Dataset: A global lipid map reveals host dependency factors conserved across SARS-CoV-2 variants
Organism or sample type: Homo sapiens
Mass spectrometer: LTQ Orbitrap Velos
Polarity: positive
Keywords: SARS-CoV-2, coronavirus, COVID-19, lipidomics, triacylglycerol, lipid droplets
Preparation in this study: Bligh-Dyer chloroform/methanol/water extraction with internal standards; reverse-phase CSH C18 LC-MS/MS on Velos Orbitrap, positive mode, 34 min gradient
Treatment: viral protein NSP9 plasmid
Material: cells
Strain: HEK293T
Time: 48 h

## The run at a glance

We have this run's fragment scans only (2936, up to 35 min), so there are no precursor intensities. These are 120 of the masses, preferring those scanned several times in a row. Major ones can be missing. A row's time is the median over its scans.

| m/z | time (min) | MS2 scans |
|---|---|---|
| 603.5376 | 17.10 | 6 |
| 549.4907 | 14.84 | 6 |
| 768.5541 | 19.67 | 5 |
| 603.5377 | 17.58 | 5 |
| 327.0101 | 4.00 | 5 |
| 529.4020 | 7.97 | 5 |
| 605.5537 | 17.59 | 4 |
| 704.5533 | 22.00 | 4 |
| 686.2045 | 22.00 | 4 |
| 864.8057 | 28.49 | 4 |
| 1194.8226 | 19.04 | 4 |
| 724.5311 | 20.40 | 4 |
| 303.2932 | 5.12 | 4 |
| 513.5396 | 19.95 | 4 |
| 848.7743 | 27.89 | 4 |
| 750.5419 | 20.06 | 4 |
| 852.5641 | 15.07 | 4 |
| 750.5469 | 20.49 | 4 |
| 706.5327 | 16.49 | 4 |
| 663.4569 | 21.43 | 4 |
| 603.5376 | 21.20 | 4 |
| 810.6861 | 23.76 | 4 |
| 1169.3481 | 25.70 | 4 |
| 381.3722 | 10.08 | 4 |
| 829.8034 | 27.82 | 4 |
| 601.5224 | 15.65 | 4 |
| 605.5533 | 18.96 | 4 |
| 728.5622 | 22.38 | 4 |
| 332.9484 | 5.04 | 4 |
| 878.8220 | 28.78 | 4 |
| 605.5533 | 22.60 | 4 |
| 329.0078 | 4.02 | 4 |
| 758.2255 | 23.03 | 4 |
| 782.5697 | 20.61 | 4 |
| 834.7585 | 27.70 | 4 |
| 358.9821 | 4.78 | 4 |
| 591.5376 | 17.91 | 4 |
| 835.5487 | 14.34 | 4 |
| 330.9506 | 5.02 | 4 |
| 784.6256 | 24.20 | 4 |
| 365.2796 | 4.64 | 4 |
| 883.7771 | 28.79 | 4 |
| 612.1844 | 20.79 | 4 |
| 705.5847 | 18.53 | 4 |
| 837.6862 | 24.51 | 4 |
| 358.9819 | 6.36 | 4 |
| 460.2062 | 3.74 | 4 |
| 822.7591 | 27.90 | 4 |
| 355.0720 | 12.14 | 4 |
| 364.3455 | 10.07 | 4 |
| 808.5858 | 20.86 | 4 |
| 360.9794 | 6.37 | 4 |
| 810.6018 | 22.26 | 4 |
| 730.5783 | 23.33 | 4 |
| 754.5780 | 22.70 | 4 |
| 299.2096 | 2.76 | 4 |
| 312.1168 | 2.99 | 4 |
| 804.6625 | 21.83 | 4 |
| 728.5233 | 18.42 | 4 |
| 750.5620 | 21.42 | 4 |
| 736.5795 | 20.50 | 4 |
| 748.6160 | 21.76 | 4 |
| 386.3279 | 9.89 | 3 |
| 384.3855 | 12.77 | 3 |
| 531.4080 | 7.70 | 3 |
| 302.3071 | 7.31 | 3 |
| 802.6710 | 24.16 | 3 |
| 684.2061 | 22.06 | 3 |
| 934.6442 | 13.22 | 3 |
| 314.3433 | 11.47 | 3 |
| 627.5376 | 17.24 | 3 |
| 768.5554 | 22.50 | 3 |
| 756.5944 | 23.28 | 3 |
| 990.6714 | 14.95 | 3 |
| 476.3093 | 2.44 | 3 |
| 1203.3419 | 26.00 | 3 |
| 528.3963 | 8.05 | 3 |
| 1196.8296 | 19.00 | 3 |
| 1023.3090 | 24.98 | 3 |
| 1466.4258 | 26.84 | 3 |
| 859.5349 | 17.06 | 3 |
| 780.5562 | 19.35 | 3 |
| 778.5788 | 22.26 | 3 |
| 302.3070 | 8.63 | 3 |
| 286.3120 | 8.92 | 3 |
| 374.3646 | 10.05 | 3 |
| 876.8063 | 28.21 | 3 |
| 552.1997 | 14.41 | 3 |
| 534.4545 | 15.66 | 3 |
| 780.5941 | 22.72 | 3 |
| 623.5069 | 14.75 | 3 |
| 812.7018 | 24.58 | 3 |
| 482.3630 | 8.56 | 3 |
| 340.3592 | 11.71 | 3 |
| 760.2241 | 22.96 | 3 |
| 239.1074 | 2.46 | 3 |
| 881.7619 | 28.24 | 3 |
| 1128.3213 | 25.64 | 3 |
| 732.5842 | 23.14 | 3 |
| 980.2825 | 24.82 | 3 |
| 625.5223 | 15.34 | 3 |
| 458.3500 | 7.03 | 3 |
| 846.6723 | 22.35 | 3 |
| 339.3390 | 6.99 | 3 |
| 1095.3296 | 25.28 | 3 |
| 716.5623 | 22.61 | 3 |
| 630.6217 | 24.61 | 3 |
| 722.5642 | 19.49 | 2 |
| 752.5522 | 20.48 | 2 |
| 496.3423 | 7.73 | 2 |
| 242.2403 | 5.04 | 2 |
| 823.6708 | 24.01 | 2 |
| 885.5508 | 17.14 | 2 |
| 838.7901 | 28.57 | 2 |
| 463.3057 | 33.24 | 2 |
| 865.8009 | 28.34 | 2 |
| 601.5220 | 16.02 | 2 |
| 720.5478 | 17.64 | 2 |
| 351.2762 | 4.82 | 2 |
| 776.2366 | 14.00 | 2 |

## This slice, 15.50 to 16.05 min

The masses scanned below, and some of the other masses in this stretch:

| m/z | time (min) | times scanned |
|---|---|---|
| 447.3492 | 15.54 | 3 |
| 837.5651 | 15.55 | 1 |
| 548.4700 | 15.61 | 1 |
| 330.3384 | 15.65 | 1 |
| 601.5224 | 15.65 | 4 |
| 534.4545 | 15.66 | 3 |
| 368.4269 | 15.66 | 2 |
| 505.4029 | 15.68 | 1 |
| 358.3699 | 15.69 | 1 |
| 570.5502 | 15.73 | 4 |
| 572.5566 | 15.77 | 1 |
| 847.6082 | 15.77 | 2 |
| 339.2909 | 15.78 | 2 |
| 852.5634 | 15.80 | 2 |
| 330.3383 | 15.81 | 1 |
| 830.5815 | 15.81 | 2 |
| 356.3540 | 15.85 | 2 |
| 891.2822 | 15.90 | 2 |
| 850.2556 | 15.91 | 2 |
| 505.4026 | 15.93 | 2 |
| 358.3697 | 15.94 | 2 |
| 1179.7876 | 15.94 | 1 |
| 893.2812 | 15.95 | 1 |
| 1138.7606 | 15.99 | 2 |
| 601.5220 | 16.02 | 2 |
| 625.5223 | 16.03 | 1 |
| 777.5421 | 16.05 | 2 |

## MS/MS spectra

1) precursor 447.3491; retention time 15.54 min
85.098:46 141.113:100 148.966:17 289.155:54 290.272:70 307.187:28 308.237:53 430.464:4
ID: Best ion formula, uncertain: C28H47O4+. Much of the strong signal is not assigned to this ion.

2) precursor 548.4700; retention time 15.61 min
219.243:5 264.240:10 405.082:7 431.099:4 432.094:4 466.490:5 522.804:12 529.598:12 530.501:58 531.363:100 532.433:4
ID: Best ion formula, uncertain: C34H62NO4+. This scan alone may not settle the call. Much of the strong signal is not assigned to this ion.

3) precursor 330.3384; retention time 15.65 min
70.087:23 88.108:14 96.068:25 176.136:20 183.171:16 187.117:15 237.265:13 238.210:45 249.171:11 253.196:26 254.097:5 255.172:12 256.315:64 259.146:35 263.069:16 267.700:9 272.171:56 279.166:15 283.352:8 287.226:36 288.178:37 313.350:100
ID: Best ion formula, uncertain: C20H44NO2+. Much of the strong signal is not assigned to this ion.

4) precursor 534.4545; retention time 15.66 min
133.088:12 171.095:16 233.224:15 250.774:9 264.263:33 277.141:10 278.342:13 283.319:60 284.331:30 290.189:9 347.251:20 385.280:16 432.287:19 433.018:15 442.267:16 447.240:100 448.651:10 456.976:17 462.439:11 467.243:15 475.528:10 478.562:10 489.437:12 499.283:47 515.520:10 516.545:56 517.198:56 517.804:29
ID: Best ion formula, uncertain: C33H60NO4+. Much of the strong signal is not assigned to this ion.

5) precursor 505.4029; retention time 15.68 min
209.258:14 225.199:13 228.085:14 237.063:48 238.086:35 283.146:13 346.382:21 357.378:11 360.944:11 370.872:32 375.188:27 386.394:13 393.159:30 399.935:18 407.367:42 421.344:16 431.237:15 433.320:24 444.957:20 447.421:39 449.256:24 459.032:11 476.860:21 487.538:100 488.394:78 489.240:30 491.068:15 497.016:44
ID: Best ion formula, uncertain: C30H53N2O4+. This scan alone may not settle the call. Much of the strong signal is not assigned to this ion.

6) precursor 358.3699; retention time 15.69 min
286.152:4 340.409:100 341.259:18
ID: Best ion formula, uncertain: C22H48NO2+.

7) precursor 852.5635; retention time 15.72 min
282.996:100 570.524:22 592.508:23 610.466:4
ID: Best ion formula, uncertain: C43H83NO13P+. This scan alone may not settle the call.

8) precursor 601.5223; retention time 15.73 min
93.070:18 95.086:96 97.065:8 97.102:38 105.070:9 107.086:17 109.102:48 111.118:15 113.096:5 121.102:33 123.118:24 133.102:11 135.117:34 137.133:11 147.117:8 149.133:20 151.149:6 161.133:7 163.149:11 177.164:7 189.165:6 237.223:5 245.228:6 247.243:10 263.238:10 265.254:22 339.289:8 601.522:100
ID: Likely formula C39H70O5 ([M+H-H2O]+, ion C39H69O4+). Confidence 0.82.

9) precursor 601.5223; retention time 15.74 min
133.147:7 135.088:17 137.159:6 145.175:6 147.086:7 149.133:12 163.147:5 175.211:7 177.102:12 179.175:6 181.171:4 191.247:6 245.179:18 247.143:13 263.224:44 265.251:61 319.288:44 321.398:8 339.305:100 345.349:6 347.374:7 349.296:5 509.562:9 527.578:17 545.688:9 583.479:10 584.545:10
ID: Best ion formula, uncertain: C39H69O4+.

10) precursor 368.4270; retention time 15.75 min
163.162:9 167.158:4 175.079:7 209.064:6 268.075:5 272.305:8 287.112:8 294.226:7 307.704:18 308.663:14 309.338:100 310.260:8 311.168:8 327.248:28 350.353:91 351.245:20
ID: Best ion formula, uncertain: C25H54N+. Much of the strong signal is not assigned to this ion.

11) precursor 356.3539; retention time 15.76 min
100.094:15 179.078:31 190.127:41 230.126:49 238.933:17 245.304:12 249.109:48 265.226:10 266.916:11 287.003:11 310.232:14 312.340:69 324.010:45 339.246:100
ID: Ion formula C22H46NO2+; adduct and structure open.

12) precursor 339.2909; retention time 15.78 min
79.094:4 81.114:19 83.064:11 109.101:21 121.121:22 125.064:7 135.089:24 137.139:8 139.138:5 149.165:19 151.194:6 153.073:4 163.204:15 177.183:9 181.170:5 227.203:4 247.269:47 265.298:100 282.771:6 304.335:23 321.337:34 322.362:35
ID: Ion formula C21H39O3+; adduct and structure open. This scan alone may not settle the call. Much of the strong signal is not assigned to this ion.

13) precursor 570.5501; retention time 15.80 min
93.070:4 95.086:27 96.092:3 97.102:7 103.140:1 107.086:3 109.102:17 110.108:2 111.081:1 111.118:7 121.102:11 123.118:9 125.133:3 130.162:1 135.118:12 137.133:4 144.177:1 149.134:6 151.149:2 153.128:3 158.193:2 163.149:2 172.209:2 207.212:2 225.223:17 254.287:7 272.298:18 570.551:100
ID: By mass alone: 135.118 C10H15+, 123.118 C9H15+, 121.102 C9H13+, 109.102 C8H13+, 95.086 C7H11+.

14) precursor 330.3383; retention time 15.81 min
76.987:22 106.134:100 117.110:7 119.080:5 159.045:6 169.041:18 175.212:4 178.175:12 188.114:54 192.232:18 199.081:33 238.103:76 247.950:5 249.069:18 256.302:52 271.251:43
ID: Ion formula C20H44NO2+; adduct and structure open. Much of the strong signal is not assigned to this ion.

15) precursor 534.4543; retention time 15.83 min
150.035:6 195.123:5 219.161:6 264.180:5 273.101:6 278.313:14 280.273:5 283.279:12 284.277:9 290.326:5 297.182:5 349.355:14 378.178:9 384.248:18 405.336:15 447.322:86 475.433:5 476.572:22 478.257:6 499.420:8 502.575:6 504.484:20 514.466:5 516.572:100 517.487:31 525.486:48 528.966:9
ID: Best ion formula, uncertain: C33H60NO4+. Much of the strong signal is not assigned to this ion.

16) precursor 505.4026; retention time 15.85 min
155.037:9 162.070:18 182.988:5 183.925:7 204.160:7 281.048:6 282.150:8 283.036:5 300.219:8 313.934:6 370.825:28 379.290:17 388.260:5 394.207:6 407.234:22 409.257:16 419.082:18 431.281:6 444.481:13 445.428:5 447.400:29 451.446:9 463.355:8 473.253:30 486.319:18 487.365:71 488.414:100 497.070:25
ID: Best ion formula, uncertain: C30H53N2O4+. This scan alone may not settle the call. Much of the strong signal is not assigned to this ion.

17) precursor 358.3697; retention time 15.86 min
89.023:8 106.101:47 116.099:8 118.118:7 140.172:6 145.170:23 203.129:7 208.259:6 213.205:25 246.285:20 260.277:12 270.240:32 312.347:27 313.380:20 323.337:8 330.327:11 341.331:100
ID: Ion formula C22H48NO2+; adduct and structure open.

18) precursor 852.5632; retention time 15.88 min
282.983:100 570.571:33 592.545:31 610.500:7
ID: Best ion formula, uncertain: C43H83NO13P+. This scan alone may not settle the call.

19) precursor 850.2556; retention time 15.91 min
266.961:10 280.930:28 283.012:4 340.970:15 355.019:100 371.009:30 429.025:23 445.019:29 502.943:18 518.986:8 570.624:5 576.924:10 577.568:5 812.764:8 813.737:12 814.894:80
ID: Likely siloxane background ion. This scan alone may not settle the call. Confidence 0.93.

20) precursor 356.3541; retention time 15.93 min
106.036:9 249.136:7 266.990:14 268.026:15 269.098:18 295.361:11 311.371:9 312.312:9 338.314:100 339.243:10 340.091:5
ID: Ion formula C22H46NO2+; adduct and structure open. Much of the strong signal is not assigned to this ion.

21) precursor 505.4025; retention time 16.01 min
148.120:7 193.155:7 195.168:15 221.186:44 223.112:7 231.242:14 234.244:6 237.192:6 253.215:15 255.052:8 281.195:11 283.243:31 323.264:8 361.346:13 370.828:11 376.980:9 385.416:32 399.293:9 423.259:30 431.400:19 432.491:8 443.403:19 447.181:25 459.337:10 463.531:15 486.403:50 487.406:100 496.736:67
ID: Best ion formula, uncertain: C30H53N2O4+. This scan alone may not settle the call. Much of the strong signal is not assigned to this ion.

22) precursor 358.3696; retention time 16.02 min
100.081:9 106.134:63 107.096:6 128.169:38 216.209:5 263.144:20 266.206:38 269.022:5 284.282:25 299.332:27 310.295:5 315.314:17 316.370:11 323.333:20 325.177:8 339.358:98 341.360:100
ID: Mass differences fit H2O + NH3 to 323.333. Ion formula C22H48NO2+; adduct and structure open.

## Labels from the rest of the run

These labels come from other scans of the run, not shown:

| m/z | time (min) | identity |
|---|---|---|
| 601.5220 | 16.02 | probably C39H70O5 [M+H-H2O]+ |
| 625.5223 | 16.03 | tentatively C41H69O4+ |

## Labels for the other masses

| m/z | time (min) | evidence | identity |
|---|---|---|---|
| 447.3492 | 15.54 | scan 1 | tentatively C28H47O4+ (the spectrum may be mixed) |
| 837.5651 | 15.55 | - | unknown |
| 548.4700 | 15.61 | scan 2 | tentatively C34H62NO4+ (the spectrum may be mixed) |
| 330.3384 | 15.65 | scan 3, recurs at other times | tentatively C20H44NO2+ (the spectrum may be mixed) (perhaps background, or a peak's tail) |
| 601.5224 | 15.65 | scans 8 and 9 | probably C39H70O5 [M+H-H2O]+ |
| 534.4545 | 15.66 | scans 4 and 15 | tentatively C33H60NO4+ (the spectrum may be mixed) |
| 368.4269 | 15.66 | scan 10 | tentatively C25H54N+ (the spectrum may be mixed) |
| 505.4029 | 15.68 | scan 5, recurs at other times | tentatively C30H53N2O4+ (the spectrum may be mixed) (perhaps background, or a peak's tail) |
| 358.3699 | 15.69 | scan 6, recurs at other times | tentatively C22H48NO2+ (perhaps background, or a peak's tail) |
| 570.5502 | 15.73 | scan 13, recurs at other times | unknown (perhaps background, or a peak's tail) |
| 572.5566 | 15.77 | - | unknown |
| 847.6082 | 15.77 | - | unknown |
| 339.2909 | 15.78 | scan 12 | probably C21H39O3+ (the spectrum may be mixed) |
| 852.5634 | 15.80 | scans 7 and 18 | tentatively C43H83NO13P+ |
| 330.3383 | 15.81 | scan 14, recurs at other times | probably C20H44NO2+ (the spectrum may be mixed) (perhaps background, or a peak's tail) |
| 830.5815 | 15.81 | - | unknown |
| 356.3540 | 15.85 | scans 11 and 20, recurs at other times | probably C22H46NO2+ (perhaps background, or a peak's tail) |
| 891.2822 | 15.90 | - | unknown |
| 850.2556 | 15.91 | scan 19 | probably a siloxane background ion |
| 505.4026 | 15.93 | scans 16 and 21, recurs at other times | tentatively C30H53N2O4+ (the spectrum may be mixed) (perhaps background, or a peak's tail) |
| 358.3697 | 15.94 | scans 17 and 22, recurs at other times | probably C22H48NO2+ (perhaps background, or a peak's tail) |
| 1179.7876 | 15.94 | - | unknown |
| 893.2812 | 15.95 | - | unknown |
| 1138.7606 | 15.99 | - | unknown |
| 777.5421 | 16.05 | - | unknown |